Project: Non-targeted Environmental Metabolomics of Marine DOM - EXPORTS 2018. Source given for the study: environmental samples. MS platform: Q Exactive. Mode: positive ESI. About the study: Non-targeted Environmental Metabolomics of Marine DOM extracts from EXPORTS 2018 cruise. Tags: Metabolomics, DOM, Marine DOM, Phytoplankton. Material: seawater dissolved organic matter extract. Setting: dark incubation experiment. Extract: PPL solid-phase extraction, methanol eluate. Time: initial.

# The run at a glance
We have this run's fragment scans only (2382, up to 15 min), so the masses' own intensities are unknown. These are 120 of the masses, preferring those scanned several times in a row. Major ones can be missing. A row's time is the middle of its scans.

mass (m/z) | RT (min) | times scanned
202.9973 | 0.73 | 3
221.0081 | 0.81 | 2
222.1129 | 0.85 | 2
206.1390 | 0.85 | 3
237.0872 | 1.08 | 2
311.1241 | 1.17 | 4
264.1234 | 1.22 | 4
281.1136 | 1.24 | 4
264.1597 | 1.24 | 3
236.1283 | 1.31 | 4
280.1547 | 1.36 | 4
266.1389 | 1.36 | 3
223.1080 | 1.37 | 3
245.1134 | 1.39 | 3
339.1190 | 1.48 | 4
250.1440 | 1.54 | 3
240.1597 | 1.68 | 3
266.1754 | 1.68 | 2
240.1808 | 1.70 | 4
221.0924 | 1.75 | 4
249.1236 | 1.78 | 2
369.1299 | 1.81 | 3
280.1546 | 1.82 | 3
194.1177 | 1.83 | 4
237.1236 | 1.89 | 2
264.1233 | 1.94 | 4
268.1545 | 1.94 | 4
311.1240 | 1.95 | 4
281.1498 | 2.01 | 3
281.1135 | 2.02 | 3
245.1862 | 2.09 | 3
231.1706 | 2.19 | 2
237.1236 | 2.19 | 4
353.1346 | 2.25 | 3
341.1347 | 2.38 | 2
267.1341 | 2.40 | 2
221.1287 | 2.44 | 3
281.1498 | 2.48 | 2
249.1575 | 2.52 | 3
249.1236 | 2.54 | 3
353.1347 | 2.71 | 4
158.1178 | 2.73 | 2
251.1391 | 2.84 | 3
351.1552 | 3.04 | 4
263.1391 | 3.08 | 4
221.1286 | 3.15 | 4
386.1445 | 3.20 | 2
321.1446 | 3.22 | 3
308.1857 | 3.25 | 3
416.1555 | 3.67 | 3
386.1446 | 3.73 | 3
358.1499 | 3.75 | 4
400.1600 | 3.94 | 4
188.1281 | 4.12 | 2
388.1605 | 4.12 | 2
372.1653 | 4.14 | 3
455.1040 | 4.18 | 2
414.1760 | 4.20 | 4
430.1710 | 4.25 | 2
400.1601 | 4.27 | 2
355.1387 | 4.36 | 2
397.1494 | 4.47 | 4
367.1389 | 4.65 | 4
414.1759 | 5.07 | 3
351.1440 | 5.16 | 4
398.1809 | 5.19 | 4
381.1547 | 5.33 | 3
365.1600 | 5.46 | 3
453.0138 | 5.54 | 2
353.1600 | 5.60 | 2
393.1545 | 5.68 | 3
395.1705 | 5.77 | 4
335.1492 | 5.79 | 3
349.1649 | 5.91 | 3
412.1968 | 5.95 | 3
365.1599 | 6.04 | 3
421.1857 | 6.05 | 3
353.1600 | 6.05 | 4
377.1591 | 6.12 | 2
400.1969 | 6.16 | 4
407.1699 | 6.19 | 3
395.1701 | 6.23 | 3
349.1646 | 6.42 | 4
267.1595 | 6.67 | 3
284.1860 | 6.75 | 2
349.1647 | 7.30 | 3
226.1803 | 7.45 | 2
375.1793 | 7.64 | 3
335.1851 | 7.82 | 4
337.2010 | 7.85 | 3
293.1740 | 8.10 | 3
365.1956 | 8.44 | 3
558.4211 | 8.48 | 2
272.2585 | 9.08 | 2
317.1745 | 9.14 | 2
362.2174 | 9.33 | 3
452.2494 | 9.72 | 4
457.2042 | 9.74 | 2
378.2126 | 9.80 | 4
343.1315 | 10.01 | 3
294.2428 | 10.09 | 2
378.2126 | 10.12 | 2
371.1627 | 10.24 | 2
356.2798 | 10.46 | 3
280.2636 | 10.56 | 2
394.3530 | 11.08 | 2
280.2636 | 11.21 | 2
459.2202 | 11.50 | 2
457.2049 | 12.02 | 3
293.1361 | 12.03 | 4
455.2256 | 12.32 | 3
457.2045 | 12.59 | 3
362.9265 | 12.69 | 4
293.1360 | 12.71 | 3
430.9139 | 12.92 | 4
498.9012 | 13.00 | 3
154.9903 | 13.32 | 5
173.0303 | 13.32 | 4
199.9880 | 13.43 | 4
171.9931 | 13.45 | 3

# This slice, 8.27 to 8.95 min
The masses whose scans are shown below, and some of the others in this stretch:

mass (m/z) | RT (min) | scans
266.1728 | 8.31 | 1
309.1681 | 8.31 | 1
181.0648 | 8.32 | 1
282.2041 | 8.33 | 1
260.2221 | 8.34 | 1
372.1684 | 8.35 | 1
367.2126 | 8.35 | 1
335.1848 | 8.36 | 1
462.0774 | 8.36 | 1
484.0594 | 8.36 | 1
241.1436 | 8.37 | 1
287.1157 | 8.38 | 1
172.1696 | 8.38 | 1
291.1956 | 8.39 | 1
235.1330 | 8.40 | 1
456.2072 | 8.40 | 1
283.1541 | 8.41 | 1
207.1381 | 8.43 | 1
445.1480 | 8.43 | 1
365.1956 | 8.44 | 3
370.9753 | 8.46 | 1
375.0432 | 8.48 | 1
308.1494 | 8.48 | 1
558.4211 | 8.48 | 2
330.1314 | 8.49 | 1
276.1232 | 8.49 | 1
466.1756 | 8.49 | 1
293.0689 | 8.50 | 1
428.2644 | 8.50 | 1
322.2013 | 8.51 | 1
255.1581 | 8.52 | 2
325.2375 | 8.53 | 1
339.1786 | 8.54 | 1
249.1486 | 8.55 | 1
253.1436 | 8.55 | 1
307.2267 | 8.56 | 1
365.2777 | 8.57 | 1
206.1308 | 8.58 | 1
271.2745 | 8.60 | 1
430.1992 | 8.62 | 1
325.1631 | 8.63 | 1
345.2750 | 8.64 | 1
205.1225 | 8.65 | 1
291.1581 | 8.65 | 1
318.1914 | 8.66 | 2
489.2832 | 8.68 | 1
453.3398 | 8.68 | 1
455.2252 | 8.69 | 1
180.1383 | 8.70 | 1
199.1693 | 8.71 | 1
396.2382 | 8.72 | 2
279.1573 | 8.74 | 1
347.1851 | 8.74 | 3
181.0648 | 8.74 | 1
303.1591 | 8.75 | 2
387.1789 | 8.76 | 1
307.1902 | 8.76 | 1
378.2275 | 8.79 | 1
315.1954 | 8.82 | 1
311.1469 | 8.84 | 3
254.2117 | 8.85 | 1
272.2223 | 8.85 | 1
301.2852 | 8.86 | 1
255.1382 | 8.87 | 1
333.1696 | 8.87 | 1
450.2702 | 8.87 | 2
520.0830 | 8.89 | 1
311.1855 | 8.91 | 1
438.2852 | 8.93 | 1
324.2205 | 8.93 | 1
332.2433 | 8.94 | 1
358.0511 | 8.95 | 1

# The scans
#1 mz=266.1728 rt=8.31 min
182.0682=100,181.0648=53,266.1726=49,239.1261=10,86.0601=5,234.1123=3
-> The ion is C13H25NNaO3+. Another ion of the same compound would help confirm this. Much of the strong signal is not assigned to this ion.

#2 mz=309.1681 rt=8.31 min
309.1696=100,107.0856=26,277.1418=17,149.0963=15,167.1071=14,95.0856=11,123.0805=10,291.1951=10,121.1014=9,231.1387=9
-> Mass differences fit CH4O to 277.1418. Assigned product ions: 167.1071 C10H15O2+, 149.0963 C10H13O+, 107.0856 C8H11+. Tentative composition C17H25O5+. Estimated probability 0.60.

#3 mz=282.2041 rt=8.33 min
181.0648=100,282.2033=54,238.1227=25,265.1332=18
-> The ion is C14H29NNaO3+. Another ion of the same compound would help confirm this. Much of the strong signal is not assigned to this ion.

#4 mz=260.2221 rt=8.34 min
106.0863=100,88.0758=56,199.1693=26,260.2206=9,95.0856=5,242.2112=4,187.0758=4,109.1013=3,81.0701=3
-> Assigned product ions: 199.1693 C12H23O2+, 106.0863 C4H12NO2+, 88.0758 C4H10NO+. Likely N,N-bis(2-hydroxyethyl)decanamide, CCCCCCCCCC(=O)N(CCO)CCO (C14H29NO3, [M+H]+). Estimated probability 0.76. Class: Fatty Acyls.
Possible structures for C14H29NO3 [M+H]+ (probability):
- N,N-bis(2-hydroxyethyl)decanamide, CCCCCCCCCC(=O)N(CCO)CCO, p=0.76
- other, p=0.24

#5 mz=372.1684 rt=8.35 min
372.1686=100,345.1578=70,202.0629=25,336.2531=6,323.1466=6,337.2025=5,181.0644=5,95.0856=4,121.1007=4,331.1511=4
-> Mass differences fit HCN to 345.1578. Fragments with one fitting formula: 95.0856 C7H11+.

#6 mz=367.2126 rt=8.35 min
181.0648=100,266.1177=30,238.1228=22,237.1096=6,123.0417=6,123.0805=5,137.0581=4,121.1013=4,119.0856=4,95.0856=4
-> Tentative composition C20H31O6+. Another ion of the same compound would help confirm this. Estimated probability 0.86.

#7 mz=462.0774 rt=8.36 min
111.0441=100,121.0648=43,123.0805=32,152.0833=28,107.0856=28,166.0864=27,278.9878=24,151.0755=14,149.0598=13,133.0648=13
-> Fragments with one fitting formula: 166.0864 C9H12NO2+, 151.0755 C9H11O2+, 121.0648 C8H9O+, 111.0441 C6H7O2+, 107.0856 C8H11+. Ranked ion formulas (unconfirmed): C15H22NNaO12P+, score 0.22.

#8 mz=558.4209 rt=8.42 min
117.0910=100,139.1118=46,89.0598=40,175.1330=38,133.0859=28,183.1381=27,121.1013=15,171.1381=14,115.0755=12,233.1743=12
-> Assigned ions: 139.1118 C9H15O+, 117.0910 C6H13O2+, 89.0598 C4H9O2+. C27H60NO10+; most likely C27H56O10 as [M+NH4]+. No structure assigned. Estimated probability 0.90. Class: Organooxygen compounds.

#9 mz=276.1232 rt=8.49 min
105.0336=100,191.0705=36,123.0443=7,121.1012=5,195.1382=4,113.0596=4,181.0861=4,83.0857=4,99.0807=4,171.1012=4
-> Peaks explained: 191.0705 C11H11O3+, 123.0443 C7H7O2+, 121.1012 C9H13+, 105.0336 C7H5O+. The ion is C15H18NO4+. Estimated probability 1.00.

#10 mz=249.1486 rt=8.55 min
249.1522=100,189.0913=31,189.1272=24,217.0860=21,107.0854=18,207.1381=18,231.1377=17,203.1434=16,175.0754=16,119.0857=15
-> Mass differences fit H2O to 231.1377, C2H2O to 207.1381, CH2O2 to 203.1434, C2H4O2 to 189.1272. Fragments with one fitting formula: 119.0857 C9H11+, 107.0854 C8H11+.

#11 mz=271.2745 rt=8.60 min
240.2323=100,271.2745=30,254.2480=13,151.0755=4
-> Mass differences fit NH3 to 254.2480, CH5N to 240.2323. Fragment formulas: 254.2480 C16H32NO+, 240.2323 C15H30NO+. Tentatively N-[3-(methylamino)propyl]dodecanamide, CCCCCCCCCCCC(=O)NCCCNC or a related isomer (C16H34N2O, [M+H]+). Estimated probability 0.66.

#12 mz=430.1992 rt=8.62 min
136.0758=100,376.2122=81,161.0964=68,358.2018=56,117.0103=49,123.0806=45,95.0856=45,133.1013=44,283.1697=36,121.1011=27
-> Fragments with one fitting formula: 136.0758 C8H10NO+, 133.1013 C10H13+, 121.1011 C9H13+, 95.0856 C7H11+. Commonly read as 136.0758 (tyrosine immonium), though other structures fit.

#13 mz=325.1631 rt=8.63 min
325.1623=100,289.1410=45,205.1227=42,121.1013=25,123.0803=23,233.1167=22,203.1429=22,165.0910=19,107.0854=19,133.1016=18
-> Mass differences fit 2 H2O to 289.1410. Fragments with one fitting formula: 133.1016 C10H13+, 121.1013 C9H13+, 107.0854 C8H11+.

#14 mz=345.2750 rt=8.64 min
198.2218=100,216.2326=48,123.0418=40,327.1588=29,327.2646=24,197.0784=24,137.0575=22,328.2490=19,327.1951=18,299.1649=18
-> Mass differences fit NH3 to 328.2490, H2O to 327.2646, C5H7NO3 to 216.2326. Peaks explained: 216.2326 C13H30NO+, 198.2218 C13H28N+. C18H37N2O4+; most likely C18H36N2O4 as [M+H]+. No structure assigned. Estimated probability 0.82.

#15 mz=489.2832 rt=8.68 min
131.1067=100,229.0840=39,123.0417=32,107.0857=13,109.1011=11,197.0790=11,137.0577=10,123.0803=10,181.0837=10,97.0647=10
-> Fragments with one fitting formula: 131.1067 C7H15O2+, 109.1011 C8H13+, 107.0857 C8H11+, 97.0647 C6H9O+.

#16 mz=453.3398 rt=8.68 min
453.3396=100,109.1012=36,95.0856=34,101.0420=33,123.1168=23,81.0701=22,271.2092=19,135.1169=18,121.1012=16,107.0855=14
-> Ranked ion formulas (unconfirmed): C27H49O3S+, score 0.76. Assuming C27H49O3S+: fragments: 109.1012 C8H13+, 95.0856 C7H11+.

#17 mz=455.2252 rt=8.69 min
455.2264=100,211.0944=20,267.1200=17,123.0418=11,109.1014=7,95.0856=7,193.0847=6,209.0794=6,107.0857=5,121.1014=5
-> Peaks explained: 267.1200 C12H20NaO5+, 211.0944 C9H16NaO4+. Tentative composition C21H36NaO9+. Estimated probability 0.57.

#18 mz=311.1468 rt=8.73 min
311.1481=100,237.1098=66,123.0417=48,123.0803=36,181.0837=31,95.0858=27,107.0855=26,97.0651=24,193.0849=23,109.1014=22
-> Fragments: 237.1098 C11H18NaO4+, 181.0837 C8H14NaO3+, 123.0417 C5H8NaO2+, 95.0858 C7H11+. Tentative composition C14H24NaO6+. Estimated probability 0.77.

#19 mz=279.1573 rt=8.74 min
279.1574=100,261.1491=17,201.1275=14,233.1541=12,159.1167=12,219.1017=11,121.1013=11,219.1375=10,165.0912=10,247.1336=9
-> Tentative composition C14H24NaO4+. This scan alone may not settle the call. Estimated probability 0.72.

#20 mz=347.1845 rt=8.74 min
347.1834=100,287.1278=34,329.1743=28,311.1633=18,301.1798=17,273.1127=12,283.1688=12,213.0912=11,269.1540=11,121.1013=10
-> Mass differences fit H2O to 329.1743, 2 H2O to 311.1633, CH2O2 to 301.1798, CH2O2 + H2O to 283.1688. Fragments with one fitting formula: 121.1013 C9H13+.

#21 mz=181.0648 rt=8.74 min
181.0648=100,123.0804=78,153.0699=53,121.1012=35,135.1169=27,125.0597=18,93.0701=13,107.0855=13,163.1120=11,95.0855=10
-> Mass differences fit CO to 153.0699. Tentative composition C13H9O+. Much of the strong signal is not assigned to this ion.

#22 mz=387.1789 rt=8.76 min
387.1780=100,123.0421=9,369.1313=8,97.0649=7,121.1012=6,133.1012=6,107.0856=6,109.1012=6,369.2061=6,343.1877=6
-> Tentative composition C20H28NaO6+. This scan alone may not settle the call. Estimated probability 0.80.

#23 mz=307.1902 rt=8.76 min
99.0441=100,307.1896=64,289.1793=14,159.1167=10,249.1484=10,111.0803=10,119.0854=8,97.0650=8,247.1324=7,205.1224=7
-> Fragments: 289.1793 C18H25O3+, 159.1167 C12H15+, 99.0441 C5H7O2+. The ion is C18H27O4+. Estimated probability 1.00.

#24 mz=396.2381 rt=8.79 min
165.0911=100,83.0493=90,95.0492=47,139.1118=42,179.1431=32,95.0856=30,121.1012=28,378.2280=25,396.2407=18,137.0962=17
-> Peaks explained: 179.1431 C12H19O+, 165.0911 C10H13O2+, 139.1118 C9H15O+, 95.0856 C7H11+, 95.0492 C6H7O+, 83.0493 C5H7O+. The ion is C21H34NO6+. Estimated probability 1.00.

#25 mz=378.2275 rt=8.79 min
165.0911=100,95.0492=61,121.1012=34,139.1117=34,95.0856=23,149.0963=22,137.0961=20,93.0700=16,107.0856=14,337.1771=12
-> Assigned product ions: 165.0911 C10H13O2+, 149.0963 C10H13O+, 139.1117 C9H15O+, 121.1012 C9H13+, 95.0856 C7H11+, 95.0492 C6H7O+. The ion is C21H32NO5+. Estimated probability 1.00.

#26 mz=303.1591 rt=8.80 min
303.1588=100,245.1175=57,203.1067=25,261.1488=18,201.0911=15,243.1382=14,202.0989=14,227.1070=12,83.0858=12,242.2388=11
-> Peaks explained: 261.1488 C16H21O3+, 245.1175 C15H17O3+, 203.1067 C13H15O2+. The ion is C18H23O4+. Estimated probability 1.00.

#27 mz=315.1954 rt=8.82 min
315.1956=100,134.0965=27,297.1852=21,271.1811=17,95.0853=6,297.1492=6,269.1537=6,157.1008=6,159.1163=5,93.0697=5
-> Mass differences fit H2O to 297.1852, C2H6O to 269.1537. Assigned product ions: 297.1852 C20H25O2+, 269.1537 C18H21O2+, 95.0853 C7H11+. The ion is C20H27O3+. Estimated probability 1.00.

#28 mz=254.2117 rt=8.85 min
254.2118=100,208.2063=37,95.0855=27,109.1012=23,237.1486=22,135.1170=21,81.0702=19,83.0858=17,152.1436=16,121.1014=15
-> Assigned product ions: 208.2063 C14H26N+, 135.1170 C10H15+, 109.1012 C8H13+, 95.0855 C7H11+. The ion is C15H28NO2+. Estimated probability 0.99.

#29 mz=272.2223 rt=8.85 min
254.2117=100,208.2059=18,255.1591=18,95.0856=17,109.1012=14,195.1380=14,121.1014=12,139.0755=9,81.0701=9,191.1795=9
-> Fragments: 254.2117 C15H28NO2+, 208.2059 C14H26N+, 195.1380 C12H19O2+, 121.1014 C9H13+, 109.1012 C8H13+, 95.0856 C7H11+. C15H30NO3+; most likely C15H29NO3 as [M+H]+. No structure assigned. Estimated probability 0.95.
Possible structures for C15H29NO3 [M+H]+ (probability):
- 15-amino-15-oxopentadecanoic acid, NC(=O)CCCCCCCCCCCCCC(=O)O (in silico), p=0.16
- other, p=0.84

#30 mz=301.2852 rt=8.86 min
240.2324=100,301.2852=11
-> C17H37N2O2+; most likely C17H36N2O2 as [M+H]+. No structure assigned. Estimated probability 0.83.
Possible structures for C17H36N2O2 [M+H]+ (probability):
- lauramidopropyl dimethylamine oxide, CCCCCCCCCCCC(=O)NCCC[N+](C)(C)[O-], p=0.49
- other, p=0.51

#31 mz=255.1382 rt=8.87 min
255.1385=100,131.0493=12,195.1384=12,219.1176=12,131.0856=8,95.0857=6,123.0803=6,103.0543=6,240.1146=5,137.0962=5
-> Assigned ions: 219.1176 C17H15+, 131.0856 C10H11+, 131.0493 C9H7O+. The ion is C17H19O2+. May be an in-source fragment. Estimated probability 1.00.

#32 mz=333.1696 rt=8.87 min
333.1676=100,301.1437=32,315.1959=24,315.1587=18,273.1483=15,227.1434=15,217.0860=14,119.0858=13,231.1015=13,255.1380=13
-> Mass differences fit H2O to 315.1587, CH4O to 301.1437, C2H4O2 to 273.1483. Fragments with one fitting formula: 119.0858 C9H11+.

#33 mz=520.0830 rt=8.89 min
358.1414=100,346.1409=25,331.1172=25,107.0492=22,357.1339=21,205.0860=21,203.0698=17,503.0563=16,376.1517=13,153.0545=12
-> Mass differences fit NH3 to 503.0563. Fragments with one fitting formula: 153.0545 C8H9O3+, 107.0492 C7H7O+.

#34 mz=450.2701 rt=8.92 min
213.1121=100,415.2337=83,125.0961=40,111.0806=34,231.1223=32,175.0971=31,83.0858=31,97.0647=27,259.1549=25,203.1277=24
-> Assigned ions: 415.2337 C21H35O8+, 231.1223 C11H19O5+, 213.1121 C11H17O4+, 175.0971 C8H15O4+, 125.0961 C8H13O+, 111.0806 C7H11O+. C21H40NO9+; most likely C21H36O9 as [M+NH4]+. No structure assigned. Estimated probability 0.97.

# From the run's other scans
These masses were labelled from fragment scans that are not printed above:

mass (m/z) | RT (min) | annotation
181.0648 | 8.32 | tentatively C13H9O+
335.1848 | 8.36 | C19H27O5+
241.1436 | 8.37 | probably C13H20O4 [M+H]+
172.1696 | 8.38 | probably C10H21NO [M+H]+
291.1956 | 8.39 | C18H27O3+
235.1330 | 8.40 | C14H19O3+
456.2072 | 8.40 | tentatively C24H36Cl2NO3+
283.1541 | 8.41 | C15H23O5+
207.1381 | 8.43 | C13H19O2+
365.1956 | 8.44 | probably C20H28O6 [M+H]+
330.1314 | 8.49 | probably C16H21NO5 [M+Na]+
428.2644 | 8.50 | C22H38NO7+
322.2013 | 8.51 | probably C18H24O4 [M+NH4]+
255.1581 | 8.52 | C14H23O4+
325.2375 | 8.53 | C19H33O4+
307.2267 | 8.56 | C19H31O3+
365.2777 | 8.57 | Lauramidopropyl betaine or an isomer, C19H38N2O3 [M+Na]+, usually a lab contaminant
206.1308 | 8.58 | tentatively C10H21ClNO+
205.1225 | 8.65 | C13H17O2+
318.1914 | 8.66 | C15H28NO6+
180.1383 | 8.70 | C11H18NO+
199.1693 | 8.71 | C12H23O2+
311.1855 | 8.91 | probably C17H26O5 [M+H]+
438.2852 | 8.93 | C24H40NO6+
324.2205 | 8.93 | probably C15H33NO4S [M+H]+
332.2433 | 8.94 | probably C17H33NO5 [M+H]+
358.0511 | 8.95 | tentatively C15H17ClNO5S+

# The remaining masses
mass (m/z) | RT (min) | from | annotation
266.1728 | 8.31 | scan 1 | probably C13H25NNaO3+ (the spectrum may be mixed)
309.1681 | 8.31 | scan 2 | tentatively C17H25O5+
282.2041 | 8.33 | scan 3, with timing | probably [M+Na]+ of the molecule that gives 260.2221 (likely N,N-bis(2-hydroxyethyl)decanamide), usually a lab contaminant
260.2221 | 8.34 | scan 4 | likely N,N-bis(2-hydroxyethyl)decanamide, C14H29NO3 [M+H]+, usually a lab contaminant
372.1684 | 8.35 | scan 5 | no label
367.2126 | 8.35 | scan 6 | tentatively C20H31O6+
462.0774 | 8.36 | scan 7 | no label
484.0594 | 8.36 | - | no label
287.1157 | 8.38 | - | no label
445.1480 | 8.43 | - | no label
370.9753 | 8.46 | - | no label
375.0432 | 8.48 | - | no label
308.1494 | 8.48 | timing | probably [M+H]+ of the molecule that gives 330.1314 (C16H21NO5)
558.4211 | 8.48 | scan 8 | probably C27H56O10 [M+NH4]+
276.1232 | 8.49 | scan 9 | C15H18NO4+
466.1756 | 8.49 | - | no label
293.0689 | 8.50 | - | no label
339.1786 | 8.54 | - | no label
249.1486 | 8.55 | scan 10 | no label
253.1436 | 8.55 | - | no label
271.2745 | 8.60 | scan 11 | tentatively N-[3-(methylamino)propyl]dodecanamide or an isomer, C16H34N2O [M+H]+, usually a lab contaminant
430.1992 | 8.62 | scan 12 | no label
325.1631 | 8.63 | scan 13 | no label
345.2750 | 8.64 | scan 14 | probably C18H36N2O4 [M+H]+
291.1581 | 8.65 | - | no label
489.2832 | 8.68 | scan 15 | no label
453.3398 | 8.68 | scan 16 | no label
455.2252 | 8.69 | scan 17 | tentatively C21H36NaO9+
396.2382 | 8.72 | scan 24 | C21H34NO6+
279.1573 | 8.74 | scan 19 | tentatively C14H24NaO4+
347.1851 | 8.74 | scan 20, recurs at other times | no label (perhaps background, or a peak's tail)
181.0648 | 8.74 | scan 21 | tentatively C13H9O+ (the spectrum may be mixed)
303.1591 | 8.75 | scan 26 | C18H23O4+
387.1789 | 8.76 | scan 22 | tentatively C20H28NaO6+
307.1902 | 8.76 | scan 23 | C18H27O4+
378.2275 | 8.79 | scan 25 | C21H32NO5+
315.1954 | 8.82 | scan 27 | C20H27O3+
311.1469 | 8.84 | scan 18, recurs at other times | tentatively C14H24NaO6+ (perhaps background, or a peak's tail)
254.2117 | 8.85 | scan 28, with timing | probably [M+H-H2O]+ of the molecule that gives 272.2223 (C15H29NO3)
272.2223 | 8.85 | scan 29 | probably C15H29NO3 [M+H]+
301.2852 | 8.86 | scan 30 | probably C17H36N2O2 [M+H]+
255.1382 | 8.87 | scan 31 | C17H19O2+
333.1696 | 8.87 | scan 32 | no label
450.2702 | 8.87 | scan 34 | probably C21H36O9 [M+NH4]+
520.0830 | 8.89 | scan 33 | no label

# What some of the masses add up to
- At 8.34 min, 2 masses probably come from one molecule, likely N,N-bis(2-hydroxyethyl)decanamide (C14H29NO3), usually a lab contaminant: 260.2221 [M+H]+ and 282.2041 [M+Na]+.
- At 8.49 min, 2 masses probably come from one molecule, C16H21NO5: 330.1314 [M+Na]+ and 308.1494 [M+H]+.
- At 8.85 min, 2 masses probably come from one molecule, C15H29NO3: 272.2223 [M+H]+ and 254.2117 [M+H-H2O]+.